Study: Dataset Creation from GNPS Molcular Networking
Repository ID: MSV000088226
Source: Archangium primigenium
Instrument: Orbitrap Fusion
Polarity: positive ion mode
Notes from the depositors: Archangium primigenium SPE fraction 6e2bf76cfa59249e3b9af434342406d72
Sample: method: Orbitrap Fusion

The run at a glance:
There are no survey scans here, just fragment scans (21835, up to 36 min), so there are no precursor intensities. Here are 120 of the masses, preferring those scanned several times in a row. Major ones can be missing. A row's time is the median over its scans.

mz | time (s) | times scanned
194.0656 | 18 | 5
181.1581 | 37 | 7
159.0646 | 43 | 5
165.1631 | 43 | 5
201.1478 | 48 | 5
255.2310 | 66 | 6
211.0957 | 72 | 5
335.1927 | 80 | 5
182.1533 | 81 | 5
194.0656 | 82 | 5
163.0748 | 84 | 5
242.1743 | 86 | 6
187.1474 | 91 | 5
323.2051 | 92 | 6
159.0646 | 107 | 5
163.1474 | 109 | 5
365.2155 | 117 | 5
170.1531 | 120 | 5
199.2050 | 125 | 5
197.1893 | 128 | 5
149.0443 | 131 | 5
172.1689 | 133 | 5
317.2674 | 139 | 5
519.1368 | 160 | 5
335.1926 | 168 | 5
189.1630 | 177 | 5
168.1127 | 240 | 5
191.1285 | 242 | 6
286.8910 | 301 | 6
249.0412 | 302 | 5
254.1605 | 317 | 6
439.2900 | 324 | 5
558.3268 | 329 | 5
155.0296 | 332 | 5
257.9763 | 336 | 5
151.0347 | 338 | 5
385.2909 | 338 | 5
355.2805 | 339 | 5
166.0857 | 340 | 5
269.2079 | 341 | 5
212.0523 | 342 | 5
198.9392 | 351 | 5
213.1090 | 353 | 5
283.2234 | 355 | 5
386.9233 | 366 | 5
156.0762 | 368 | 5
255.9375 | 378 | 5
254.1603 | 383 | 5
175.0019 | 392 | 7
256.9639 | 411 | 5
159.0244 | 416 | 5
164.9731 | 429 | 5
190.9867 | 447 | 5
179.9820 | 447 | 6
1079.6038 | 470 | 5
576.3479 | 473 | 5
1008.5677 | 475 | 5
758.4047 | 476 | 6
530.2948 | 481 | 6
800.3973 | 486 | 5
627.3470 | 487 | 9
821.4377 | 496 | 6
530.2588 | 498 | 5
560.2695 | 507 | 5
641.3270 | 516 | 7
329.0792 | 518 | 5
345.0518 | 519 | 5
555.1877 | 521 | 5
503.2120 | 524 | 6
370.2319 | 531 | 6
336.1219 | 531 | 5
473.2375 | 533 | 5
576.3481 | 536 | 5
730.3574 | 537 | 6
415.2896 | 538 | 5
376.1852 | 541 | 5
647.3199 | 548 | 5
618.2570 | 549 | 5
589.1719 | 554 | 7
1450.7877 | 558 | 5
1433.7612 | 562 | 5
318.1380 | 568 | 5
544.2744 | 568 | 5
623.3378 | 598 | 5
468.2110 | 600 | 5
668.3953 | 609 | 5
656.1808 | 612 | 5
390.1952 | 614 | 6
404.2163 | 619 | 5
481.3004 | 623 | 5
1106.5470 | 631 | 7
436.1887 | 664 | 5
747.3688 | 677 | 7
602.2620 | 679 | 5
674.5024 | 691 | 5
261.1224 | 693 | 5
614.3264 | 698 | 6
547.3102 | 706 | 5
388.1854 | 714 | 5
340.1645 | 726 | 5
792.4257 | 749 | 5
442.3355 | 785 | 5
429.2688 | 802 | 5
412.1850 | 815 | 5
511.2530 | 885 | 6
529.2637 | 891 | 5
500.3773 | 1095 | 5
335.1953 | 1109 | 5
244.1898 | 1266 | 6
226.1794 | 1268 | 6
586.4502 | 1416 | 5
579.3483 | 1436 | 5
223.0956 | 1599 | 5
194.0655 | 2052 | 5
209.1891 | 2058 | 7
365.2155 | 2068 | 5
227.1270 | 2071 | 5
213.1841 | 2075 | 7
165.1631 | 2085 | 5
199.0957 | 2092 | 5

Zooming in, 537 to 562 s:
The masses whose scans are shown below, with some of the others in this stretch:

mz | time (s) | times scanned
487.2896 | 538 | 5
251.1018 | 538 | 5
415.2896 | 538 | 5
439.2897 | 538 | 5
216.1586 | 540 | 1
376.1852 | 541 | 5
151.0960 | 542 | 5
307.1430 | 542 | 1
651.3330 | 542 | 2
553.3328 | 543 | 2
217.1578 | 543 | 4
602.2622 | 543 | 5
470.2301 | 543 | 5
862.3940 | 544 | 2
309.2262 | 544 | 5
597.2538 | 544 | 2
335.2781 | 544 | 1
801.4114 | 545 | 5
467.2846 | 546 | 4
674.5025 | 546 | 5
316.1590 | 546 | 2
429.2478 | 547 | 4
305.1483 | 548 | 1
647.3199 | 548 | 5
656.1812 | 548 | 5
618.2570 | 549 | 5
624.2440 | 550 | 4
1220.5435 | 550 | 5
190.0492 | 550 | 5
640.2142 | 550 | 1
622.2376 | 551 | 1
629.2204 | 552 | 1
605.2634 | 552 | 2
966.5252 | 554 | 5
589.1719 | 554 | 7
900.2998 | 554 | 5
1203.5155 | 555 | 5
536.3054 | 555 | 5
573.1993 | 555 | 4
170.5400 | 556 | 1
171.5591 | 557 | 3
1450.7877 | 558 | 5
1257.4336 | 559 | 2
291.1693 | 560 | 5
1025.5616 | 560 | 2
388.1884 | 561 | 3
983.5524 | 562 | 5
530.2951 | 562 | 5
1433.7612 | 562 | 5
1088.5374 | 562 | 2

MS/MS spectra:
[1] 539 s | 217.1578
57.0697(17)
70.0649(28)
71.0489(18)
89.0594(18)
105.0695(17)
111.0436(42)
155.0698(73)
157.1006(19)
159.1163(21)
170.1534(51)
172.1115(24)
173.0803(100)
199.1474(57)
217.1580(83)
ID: Losses from the precursor: H2O to 199.1474. Fragments with one fitting formula: 172.1115 C12H14N+, 159.1163 C12H15+, 157.1006 C12H13+, 105.0695 C8H9+, 71.0489 C4H7O+, 57.0697 C4H9+.

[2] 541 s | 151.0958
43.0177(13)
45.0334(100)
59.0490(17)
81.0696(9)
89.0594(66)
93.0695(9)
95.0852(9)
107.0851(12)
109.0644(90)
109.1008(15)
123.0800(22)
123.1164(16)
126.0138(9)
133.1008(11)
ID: Composition C6H15O4+; not identified further. Possibly formed in the source. (p = 1.00).
Peaks: 43.0177 C2H3O+; 45.0334 C2H5O+; 59.0490 C3H7O+; 89.0594 C4H9O2+

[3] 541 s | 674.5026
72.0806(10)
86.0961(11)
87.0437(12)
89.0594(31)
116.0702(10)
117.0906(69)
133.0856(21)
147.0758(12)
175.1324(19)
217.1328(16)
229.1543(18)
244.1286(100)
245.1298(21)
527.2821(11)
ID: Composition C33H72NO12+; not identified further. (p = 0.91).
Peaks: 87.0437 C4H7O2+; 89.0594 C4H9O2+; 117.0906 C6H13O2+; 133.0856 C6H13O3+; 175.1324 C9H19O3+

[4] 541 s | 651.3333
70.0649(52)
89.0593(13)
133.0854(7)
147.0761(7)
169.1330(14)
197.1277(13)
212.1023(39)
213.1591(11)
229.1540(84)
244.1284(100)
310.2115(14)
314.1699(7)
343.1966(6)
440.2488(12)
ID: Fragments with one fitting formula: 169.1330 C9H17N2O+, 147.0761 C5H11N2O3+, 133.0854 C6H13O3+, 89.0593 C4H9O2+, 70.0649 C4H8N+. Often a marker: 70.0649 (proline immonium); isomers are possible.

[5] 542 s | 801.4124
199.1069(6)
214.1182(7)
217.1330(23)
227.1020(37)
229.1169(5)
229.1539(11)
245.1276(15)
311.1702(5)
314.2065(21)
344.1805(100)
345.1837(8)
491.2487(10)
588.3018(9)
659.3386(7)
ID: C38H57N8O11+; most likely C38H56N8O11 as [M+H]+. No structure assigned. (p = 0.90).
Peaks: 199.1069 C9H15N2O3+; 214.1182 C9H16N3O3+; 217.1330 C13H17N2O+; 227.1020 C10H15N2O4+; 229.1169 C10H17N2O4+; 229.1539 C11H21N2O3+; 245.1276 C14H17N2O2+; 311.1702 C14H23N4O4+; 314.2065 C15H28N3O4+; 344.1805 C15H26N3O6+
Candidates for C38H56N8O11 [M+H]+, with the chance of each: 10% CC(N)C(=O)NC(C)C(=O)NC(C)C(=O)N1CCCC1C(=O)NC(Cc1ccccc1)C(=O)N1CCCC1C(=O)NC(CCC(=O)O)C(=O)NC(C(=O)O)C(C)C (in silico); 90% none of these

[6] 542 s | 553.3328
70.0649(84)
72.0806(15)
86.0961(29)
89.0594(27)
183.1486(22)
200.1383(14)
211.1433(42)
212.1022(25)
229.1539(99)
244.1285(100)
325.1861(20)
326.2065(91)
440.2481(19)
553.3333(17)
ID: Tentatively CCC(C)C(NC(=O)C(N)CC(N)=O)C(=O)N1CCCC1C(=O)N1CCCC1C(=O)NC(CC(C)C)C(=O)O or a related isomer (C26H44N6O7, [M+H]+). (p = 0.52).
Peaks: 70.0649 C4H8N+; 72.0806 C4H10N+; 86.0961 C5H12N+; 183.1486 C10H19N2O+; 200.1383 C9H18N3O2+; 211.1433 C11H19N2O2+; 212.1022 C9H14N3O3+; 229.1539 C11H21N2O3+; 244.1285 C10H18N3O4+; 325.1861 C15H25N4O4+; 326.2065 C16H28N3O4+; 440.2481 C20H34N5O6+; 553.3333 precursor

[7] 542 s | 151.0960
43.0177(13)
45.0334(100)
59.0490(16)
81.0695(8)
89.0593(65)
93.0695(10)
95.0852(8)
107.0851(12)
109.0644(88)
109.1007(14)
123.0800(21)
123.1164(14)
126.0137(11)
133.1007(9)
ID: Composition C6H15O4+; not identified further. Possibly formed in the source. (p = 1.00).
Peaks: 43.0177 C2H3O+; 45.0334 C2H5O+; 59.0490 C3H7O+; 89.0593 C4H9O2+

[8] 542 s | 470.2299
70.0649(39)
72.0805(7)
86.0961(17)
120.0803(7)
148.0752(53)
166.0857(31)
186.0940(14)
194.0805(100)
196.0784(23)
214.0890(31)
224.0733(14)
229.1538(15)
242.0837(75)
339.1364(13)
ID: Fragments with one fitting formula: 166.0857 C9H12NO2+, 120.0803 C8H10N+, 86.0961 C5H12N+, 72.0805 C4H10N+, 70.0649 C4H8N+. Often a marker: 86.0961 (leucine or isoleucine immonium), 70.0649 (proline immonium); isomers are possible. Candidate ion formulas, none certain: C22H36N3O6S+ 0.49.

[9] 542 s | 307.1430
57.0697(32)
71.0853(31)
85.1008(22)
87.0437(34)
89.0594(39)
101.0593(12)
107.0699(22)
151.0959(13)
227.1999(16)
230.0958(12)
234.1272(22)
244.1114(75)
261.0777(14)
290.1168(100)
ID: Composition C19H19N2O2+; not identified further. (p = 0.98).
Peaks: 57.0697 C4H9+; 71.0853 C5H11+; 87.0437 C4H7O2+; 101.0593 C5H9O2+; 230.0958 C17H12N+; 234.1272 C17H16N+; 244.1114 C18H14N+; 261.0777 C17H11NO2+•; 290.1168 C19H16NO2+

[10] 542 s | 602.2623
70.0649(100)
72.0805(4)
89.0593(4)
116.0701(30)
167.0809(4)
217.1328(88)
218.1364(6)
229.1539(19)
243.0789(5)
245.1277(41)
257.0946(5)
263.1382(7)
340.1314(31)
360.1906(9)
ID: C29H40N5O7S+; most likely C29H39N5O7S as [M+H]+. No structure assigned. (p = 0.98).
Peaks: 70.0649 C4H8N+; 72.0805 C4H10N+; 116.0701 C5H10NO2+; 167.0809 C8H11N2O2+; 217.1328 C13H17N2O+; 229.1539 C11H21N2O3+; 245.1277 C14H17N2O2+; 263.1382 C14H19N2O3+; 340.1314 C15H22N3O4S+
Candidates for C29H39N5O7S [M+H]+, with the chance of each: 21% CSCCC(NC(=O)C1CCC(=O)N1)C(=O)N1CCCC1C(=O)NC(Cc1ccccc1)C(=O)N1CCCC1C(=O)O (in silico); 79% none of these

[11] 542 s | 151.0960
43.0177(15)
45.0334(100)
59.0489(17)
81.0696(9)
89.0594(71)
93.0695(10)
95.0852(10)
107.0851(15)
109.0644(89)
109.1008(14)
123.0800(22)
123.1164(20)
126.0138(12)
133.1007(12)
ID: Composition C6H15O4+; not identified further. Possibly formed in the source. (p = 1.00).
Peaks: 43.0177 C2H3O+; 45.0334 C2H5O+; 59.0489 C3H7O+; 89.0594 C4H9O2+

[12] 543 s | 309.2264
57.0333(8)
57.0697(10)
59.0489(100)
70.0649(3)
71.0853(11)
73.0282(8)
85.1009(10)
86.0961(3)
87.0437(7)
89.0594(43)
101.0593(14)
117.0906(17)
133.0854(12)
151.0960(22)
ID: C15H33O6+; most likely C15H32O6 as [M+H]+. No structure assigned. (p = 0.99). Likely class: Organooxygen compounds.
Peaks: 57.0333 C3H5O+; 57.0697 C4H9+; 59.0489 C3H7O+; 71.0853 C5H11+; 73.0282 C3H5O2+; 85.1009 C6H13+; 87.0437 C4H7O2+; 89.0594 C4H9O2+; 101.0593 C5H9O2+; 117.0906 C6H13O2+; 133.0854 C6H13O3+; 151.0960 C6H15O4+

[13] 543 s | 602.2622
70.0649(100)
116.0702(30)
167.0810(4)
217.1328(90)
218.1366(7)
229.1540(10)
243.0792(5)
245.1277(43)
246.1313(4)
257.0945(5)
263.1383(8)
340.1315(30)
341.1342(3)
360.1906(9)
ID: C29H40N5O7S+; most likely C29H39N5O7S as [M+H]+. No structure assigned. (p = 0.99).
Peaks: 70.0649 C4H8N+; 116.0702 C5H10NO2+; 167.0810 C8H11N2O2+; 217.1328 C13H17N2O+; 229.1540 C11H21N2O3+; 245.1277 C14H17N2O2+; 263.1383 C14H19N2O3+; 340.1315 C15H22N3O4S+
Candidates for C29H39N5O7S [M+H]+, with the chance of each: 21% CSCCC(NC(=O)C1CCC(=O)N1)C(=O)N1CCCC1C(=O)NC(Cc1ccccc1)C(=O)N1CCCC1C(=O)O (in silico); 79% none of these

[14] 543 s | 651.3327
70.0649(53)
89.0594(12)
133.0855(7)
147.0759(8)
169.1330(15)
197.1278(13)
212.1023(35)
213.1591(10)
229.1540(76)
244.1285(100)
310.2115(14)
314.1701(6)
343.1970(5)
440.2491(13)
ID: Fragments with one fitting formula: 169.1330 C9H17N2O+, 147.0759 C5H11N2O3+, 133.0855 C6H13O3+, 89.0594 C4H9O2+, 70.0649 C4H8N+. Often a marker: 70.0649 (proline immonium); isomers are possible.

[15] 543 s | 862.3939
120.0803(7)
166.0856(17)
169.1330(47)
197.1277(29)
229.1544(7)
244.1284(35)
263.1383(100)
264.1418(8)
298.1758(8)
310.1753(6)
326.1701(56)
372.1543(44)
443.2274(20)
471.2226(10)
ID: C43H56N7O12+; most likely C43H55N7O12 as [M+H]+. No structure assigned. (p = 0.76).
Peaks: 120.0803 C8H10N+; 166.0856 C9H12NO2+; 169.1330 C9H17N2O+; 197.1277 C10H17N2O2+; 229.1544 C11H21N2O3+; 244.1284 C10H18N3O4+; 263.1383 C14H19N2O3+; 310.1753 C15H24N3O4+; 326.1701 C15H24N3O5+; 443.2274 C23H31N4O5+; 471.2226 C24H31N4O6+

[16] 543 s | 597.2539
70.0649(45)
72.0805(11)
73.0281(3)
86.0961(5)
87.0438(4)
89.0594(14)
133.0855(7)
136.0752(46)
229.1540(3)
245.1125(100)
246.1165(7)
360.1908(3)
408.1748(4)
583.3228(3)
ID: C30H37N4O9+; most likely C30H36N4O9 as [M+H]+. No structure assigned. (p = 0.93).
Peaks: 70.0649 C4H8N+; 72.0805 C4H10N+; 86.0961 C5H12N+; 89.0594 C4H9O2+; 133.0855 C6H13O3+; 136.0752 C8H10NO+; 245.1125 C10H17N2O5+; 408.1748 C19H26N3O7+
Candidates for C30H36N4O9 [M+H]+, with the chance of each: 10% CC(=O)NC(Cc1ccccc1)C(=O)NC(Cc1ccc(O)cc1)C(=O)N1CCCC1C(=O)NC(CCC(=O)O)C(=O)O (in silico); 90% none of these

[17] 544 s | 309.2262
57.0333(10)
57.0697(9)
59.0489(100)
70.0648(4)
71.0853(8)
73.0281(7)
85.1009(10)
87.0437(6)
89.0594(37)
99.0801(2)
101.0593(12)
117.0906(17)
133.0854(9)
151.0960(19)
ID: C15H33O6+; most likely C15H32O6 as [M+H]+. No structure assigned. (p = 0.99).
Peaks: 57.0333 C3H5O+; 57.0697 C4H9+; 59.0489 C3H7O+; 71.0853 C5H11+; 73.0281 C3H5O2+; 85.1009 C6H13+; 87.0437 C4H7O2+; 89.0594 C4H9O2+; 101.0593 C5H9O2+; 117.0906 C6H13O2+; 133.0854 C6H13O3+; 151.0960 C6H15O4+

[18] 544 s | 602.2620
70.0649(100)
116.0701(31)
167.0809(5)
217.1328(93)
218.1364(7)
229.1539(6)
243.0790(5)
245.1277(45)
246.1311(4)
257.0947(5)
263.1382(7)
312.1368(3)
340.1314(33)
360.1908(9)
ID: C29H40N5O7S+; most likely C29H39N5O7S as [M+H]+. No structure assigned. (p = 0.99). Likely class: Polypeptides.
Peaks: 70.0649 C4H8N+; 116.0701 C5H10NO2+; 167.0809 C8H11N2O2+; 217.1328 C13H17N2O+; 229.1539 C11H21N2O3+; 245.1277 C14H17N2O2+; 263.1382 C14H19N2O3+; 340.1314 C15H22N3O4S+
Candidates for C29H39N5O7S [M+H]+, with the chance of each: 21% CSCCC(NC(=O)C1CCC(=O)N1)C(=O)N1CCCC1C(=O)NC(Cc1ccccc1)C(=O)N1CCCC1C(=O)O (in silico); 79% none of these

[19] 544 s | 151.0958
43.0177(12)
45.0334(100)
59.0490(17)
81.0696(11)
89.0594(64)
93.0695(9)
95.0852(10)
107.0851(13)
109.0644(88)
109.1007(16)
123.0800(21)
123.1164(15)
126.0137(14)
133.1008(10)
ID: Composition C6H15O4+; not identified further. Possibly formed in the source. (p = 1.00).
Peaks: 43.0177 C2H3O+; 45.0334 C2H5O+; 59.0490 C3H7O+; 89.0594 C4H9O2+

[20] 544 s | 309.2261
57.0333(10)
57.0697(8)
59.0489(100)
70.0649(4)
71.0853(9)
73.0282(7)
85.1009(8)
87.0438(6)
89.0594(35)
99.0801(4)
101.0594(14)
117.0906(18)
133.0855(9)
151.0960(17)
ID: C15H33O6+; most likely C15H32O6 as [M+H]+. No structure assigned. (p = 0.99).
Peaks: 57.0333 C3H5O+; 57.0697 C4H9+; 59.0489 C3H7O+; 71.0853 C5H11+; 73.0282 C3H5O2+; 85.1009 C6H13+; 87.0438 C4H7O2+; 89.0594 C4H9O2+; 101.0594 C5H9O2+; 117.0906 C6H13O2+; 133.0855 C6H13O3+; 151.0960 C6H15O4+

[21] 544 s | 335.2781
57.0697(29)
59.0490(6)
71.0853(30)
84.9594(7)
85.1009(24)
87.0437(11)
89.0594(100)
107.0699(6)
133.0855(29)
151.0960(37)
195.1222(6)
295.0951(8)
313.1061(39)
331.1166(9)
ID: Tentatively 2-[2-[2-(2-decoxyethoxy)ethoxy]ethoxy]ethanol, CCCCCCCCCCOCCOCCOCCOCCO or a related isomer (C18H38O5, [M+H]+). (p = 0.65). Likely class: Organooxygen compounds.
Peaks: 57.0697 C4H9+; 59.0490 C3H7O+; 71.0853 C5H11+; 85.1009 C6H13+; 87.0437 C4H7O2+; 107.0699 C4H11O3+; 151.0960 C6H15O4+; 195.1222 C8H19O5+

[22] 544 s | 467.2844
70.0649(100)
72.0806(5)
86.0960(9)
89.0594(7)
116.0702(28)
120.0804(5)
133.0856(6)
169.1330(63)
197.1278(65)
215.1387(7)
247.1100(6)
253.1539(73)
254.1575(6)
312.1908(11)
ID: C23H39N4O6+; most likely C23H38N4O6 as [M+H]+. No structure assigned. (p = 0.98).
Peaks: 70.0649 C4H8N+; 72.0806 C4H10N+; 86.0960 C5H12N+; 116.0702 C5H10NO2+; 120.0804 C8H10N+; 169.1330 C9H17N2O+; 197.1278 C10H17N2O2+; 215.1387 C10H19N2O3+; 247.1100 C18H15O+; 253.1539 C13H21N2O3+; 312.1908 C15H26N3O4+

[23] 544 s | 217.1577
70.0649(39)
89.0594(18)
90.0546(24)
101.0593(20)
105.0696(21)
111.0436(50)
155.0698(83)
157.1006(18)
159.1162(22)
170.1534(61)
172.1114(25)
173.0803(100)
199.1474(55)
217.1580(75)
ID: Losses from the precursor: H2O to 199.1474. Fragments with one fitting formula: 172.1114 C12H14N+, 159.1162 C12H15+, 157.1006 C12H13+, 105.0696 C8H9+.

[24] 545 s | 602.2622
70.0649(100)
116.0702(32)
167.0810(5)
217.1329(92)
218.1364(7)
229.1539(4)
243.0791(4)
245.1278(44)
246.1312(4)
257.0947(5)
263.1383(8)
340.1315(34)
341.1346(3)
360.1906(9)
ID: C29H40N5O7S+; most likely C29H39N5O7S as [M+H]+. No structure assigned. (p = 0.99).
Peaks: 70.0649 C4H8N+; 116.0702 C5H10NO2+; 167.0810 C8H11N2O2+; 217.1329 C13H17N2O+; 245.1278 C14H17N2O2+; 263.1383 C14H19N2O3+; 340.1315 C15H22N3O4S+
Candidates for C29H39N5O7S [M+H]+, with the chance of each: 21% CSCCC(NC(=O)C1CCC(=O)N1)C(=O)N1CCCC1C(=O)NC(Cc1ccccc1)C(=O)N1CCCC1C(=O)O (in silico); 79% none of these

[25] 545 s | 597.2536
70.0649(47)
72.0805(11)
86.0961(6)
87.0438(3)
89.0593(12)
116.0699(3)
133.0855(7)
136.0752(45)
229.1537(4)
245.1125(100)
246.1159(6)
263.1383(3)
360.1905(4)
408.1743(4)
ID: C30H37N4O9+; most likely C30H36N4O9 as [M+H]+. No structure assigned. (p = 0.93).
Peaks: 70.0649 C4H8N+; 72.0805 C4H10N+; 86.0961 C5H12N+; 89.0593 C4H9O2+; 133.0855 C6H13O3+; 136.0752 C8H10NO+; 229.1537 C11H21N2O3+; 245.1125 C10H17N2O5+; 360.1905 C19H26N3O4+; 408.1743 C19H26N3O7+
Candidates for C30H36N4O9 [M+H]+, with the chance of each: 10% CC(=O)NC(Cc1ccccc1)C(=O)NC(Cc1ccc(O)cc1)C(=O)N1CCCC1C(=O)NC(CCC(=O)O)C(=O)O (in silico); 90% none of these

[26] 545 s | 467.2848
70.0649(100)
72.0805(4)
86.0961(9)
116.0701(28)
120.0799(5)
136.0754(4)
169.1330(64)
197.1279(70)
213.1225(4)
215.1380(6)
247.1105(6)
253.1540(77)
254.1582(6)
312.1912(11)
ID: C23H39N4O6+; most likely C23H38N4O6 as [M+H]+. No structure assigned. (p = 0.99). Likely class: Polypeptides.
Peaks: 70.0649 C4H8N+; 72.0805 C4H10N+; 86.0961 C5H12N+; 116.0701 C5H10NO2+; 120.0799 C8H10N+; 136.0754 C8H10NO+; 169.1330 C9H17N2O+; 197.1279 C10H17N2O2+; 213.1225 C10H17N2O3+; 215.1380 C10H19N2O3+; 247.1105 C18H15O+; 253.1540 C13H21N2O3+; 312.1912 C15H26N3O4+

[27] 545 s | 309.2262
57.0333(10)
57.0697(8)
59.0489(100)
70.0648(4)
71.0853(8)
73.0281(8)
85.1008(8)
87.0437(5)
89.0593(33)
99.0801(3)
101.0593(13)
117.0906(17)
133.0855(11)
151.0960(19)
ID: C15H33O6+; most likely C15H32O6 as [M+H]+. No structure assigned. (p = 0.99).
Peaks: 57.0333 C3H5O+; 57.0697 C4H9+; 59.0489 C3H7O+; 71.0853 C5H11+; 73.0281 C3H5O2+; 85.1008 C6H13+; 87.0437 C4H7O2+; 89.0593 C4H9O2+; 101.0593 C5H9O2+; 117.0906 C6H13O2+; 133.0855 C6H13O3+; 151.0960 C6H15O4+

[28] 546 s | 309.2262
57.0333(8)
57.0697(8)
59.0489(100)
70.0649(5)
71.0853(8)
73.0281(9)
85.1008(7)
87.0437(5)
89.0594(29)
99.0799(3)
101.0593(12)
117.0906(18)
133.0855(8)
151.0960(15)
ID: C15H33O6+; most likely C15H32O6 as [M+H]+. No structure assigned. (p = 0.96).
Peaks: 57.0333 C3H5O+; 57.0697 C4H9+; 59.0489 C3H7O+; 71.0853 C5H11+; 73.0281 C3H5O2+; 85.1008 C6H13+; 87.0437 C4H7O2+; 89.0594 C4H9O2+; 101.0593 C5H9O2+; 117.0906 C6H13O2+; 133.0855 C6H13O3+; 151.0960 C6H15O4+

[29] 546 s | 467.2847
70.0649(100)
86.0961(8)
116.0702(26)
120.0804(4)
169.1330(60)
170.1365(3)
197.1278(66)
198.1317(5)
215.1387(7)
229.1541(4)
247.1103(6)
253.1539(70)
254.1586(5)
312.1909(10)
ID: C23H39N4O6+; most likely C23H38N4O6 as [M+H]+. No structure assigned. (p = 0.99).
Peaks: 70.0649 C4H8N+; 86.0961 C5H12N+; 116.0702 C5H10NO2+; 120.0804 C8H10N+; 169.1330 C9H17N2O+; 197.1278 C10H17N2O2+; 215.1387 C10H19N2O3+; 229.1541 C11H21N2O3+; 247.1103 C18H15O+; 253.1539 C13H21N2O3+; 312.1909 C15H26N3O4+

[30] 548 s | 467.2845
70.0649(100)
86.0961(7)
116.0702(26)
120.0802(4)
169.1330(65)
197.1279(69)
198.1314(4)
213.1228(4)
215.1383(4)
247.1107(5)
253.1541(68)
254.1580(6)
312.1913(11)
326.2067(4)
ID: C23H39N4O6+; most likely C23H38N4O6 as [M+H]+. No structure assigned. (p = 0.99). Likely class: Polypeptides.
Peaks: 70.0649 C4H8N+; 86.0961 C5H12N+; 116.0702 C5H10NO2+; 120.0802 C8H10N+; 169.1330 C9H17N2O+; 197.1279 C10H17N2O2+; 215.1383 C10H19N2O3+; 247.1107 C18H15O+; 253.1541 C13H21N2O3+; 312.1913 C15H26N3O4+; 326.2067 C16H28N3O4+

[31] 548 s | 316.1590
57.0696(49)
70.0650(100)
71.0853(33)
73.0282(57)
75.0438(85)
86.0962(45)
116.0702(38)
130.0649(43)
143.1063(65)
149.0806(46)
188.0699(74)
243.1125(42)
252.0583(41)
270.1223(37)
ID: Fragments with one fitting formula: 149.0806 C6H13O4+, 143.1063 C8H15O2+, 130.0649 C9H8N+, 116.0702 C5H10NO2+, 86.0962 C5H12N+, 75.0438 C3H7O2+, 73.0282 C3H5O2+, 71.0853 C5H11+, 70.0650 C4H8N+, 57.0696 C4H9+. Often a marker: 130.0649 (indole methylene), 86.0962 (leucine or isoleucine immonium), 70.0650 (proline immonium); isomers are possible.

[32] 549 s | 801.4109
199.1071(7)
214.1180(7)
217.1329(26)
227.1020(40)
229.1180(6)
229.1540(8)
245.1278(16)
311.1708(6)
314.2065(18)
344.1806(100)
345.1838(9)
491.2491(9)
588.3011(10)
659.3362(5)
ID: C38H57N8O11+; most likely C38H56N8O11 as [M+H]+. No structure assigned. (p = 0.90).
Peaks: 199.1071 C9H15N2O3+; 214.1180 C9H16N3O3+; 217.1329 C13H17N2O+; 227.1020 C10H15N2O4+; 229.1540 C11H21N2O3+; 245.1278 C14H17N2O2+; 314.2065 C15H28N3O4+; 344.1806 C15H26N3O6+; 588.3011 C29H42N5O8+; 659.3362 C32H47N6O9+
Candidates for C38H56N8O11 [M+H]+, with the chance of each: 10% CC(N)C(=O)NC(C)C(=O)NC(C)C(=O)N1CCCC1C(=O)NC(Cc1ccccc1)C(=O)N1CCCC1C(=O)NC(CCC(=O)O)C(=O)NC(C(=O)O)C(C)C (in silico); 90% none of these

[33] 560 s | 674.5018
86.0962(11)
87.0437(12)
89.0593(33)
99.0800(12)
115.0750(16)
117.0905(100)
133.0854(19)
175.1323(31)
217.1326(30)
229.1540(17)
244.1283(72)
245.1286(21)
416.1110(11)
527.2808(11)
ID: Tentatively PPG (11), CC(O)COC(C)COC(C)COC(C)COC(C)COC(C)COC(C)COC(C)COC(C)COC(C)COC(C)CO or a related isomer (C33H68O12, [M+NH4]+). (p = 0.52).
Peaks: 87.0437 C4H7O2+; 89.0593 C4H9O2+; 99.0800 C6H11O+; 115.0750 C6H11O2+; 117.0905 C6H13O2+; 133.0854 C6H13O3+; 175.1323 C9H19O3+

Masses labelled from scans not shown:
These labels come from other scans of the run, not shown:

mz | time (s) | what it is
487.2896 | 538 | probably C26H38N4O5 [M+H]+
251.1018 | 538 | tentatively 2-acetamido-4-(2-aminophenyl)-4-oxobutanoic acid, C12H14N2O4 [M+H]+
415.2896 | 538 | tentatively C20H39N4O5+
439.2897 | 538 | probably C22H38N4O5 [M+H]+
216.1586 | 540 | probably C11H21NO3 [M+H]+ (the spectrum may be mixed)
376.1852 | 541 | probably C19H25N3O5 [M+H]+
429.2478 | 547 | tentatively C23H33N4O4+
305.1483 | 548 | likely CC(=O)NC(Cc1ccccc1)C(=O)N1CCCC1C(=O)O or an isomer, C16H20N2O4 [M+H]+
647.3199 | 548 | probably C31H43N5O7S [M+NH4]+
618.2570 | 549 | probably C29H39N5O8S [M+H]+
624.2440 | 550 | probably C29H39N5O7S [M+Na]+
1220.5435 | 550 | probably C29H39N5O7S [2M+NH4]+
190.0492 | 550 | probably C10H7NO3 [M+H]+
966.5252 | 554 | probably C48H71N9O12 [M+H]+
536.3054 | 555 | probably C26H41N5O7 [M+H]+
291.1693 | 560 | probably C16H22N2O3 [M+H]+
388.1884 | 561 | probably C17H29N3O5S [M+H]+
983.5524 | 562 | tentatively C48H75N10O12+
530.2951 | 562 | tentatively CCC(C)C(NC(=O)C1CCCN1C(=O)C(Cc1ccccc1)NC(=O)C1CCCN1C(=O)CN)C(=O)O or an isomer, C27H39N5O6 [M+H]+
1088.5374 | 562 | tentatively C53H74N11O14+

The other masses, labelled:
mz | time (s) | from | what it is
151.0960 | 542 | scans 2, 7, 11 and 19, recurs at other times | C6H15O4+ (perhaps background, or a peak's tail)
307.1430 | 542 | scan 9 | C19H19N2O2+
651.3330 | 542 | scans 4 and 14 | unlabelled
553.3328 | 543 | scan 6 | tentatively CCC(C)C(NC(=O)C(N)CC(N)=O)C(=O)N1CCCC1C(=O)N1CCCC1C(=O)NC(CC(C)C)C(=O)O or an isomer, C26H44N6O7 [M+H]+
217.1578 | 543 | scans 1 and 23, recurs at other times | unlabelled (perhaps background, or a peak's tail)
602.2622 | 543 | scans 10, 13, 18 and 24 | probably C29H39N5O7S [M+H]+
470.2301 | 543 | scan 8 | unlabelled
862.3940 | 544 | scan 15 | probably C43H55N7O12 [M+H]+
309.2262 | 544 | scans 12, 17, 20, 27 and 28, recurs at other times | probably C15H32O6 [M+H]+ (perhaps background, or a peak's tail)
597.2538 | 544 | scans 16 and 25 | probably C30H36N4O9 [M+H]+
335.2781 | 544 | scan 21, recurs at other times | tentatively 2-[2-[2-(2-decoxyethoxy)ethoxy]ethoxy]ethanol or an isomer, C18H38O5 [M+H]+, usually a lab contaminant (perhaps background, or a peak's tail)
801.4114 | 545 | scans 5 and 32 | probably C38H56N8O11 [M+H]+
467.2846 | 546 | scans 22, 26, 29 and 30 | probably C23H38N4O6 [M+H]+
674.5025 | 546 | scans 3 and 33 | tentatively PPG (11) or an isomer, C33H68O12 [M+NH4]+, usually a lab contaminant
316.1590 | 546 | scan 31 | unlabelled
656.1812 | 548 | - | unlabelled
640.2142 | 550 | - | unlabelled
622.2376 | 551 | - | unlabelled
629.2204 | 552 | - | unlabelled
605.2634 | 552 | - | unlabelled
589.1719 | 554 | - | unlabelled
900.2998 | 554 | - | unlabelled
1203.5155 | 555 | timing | probably [2M+H]+ of the molecule that gives 1220.5435 (C29H39N5O7S)
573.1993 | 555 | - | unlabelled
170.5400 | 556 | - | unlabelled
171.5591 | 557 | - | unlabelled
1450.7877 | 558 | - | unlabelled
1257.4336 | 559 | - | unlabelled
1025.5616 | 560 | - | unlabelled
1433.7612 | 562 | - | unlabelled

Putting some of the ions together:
- At 550 s, 2 masses probably come from one molecule, C29H39N5O7S: 1220.5435 [2M+NH4]+ and 1203.5155 [2M+H]+.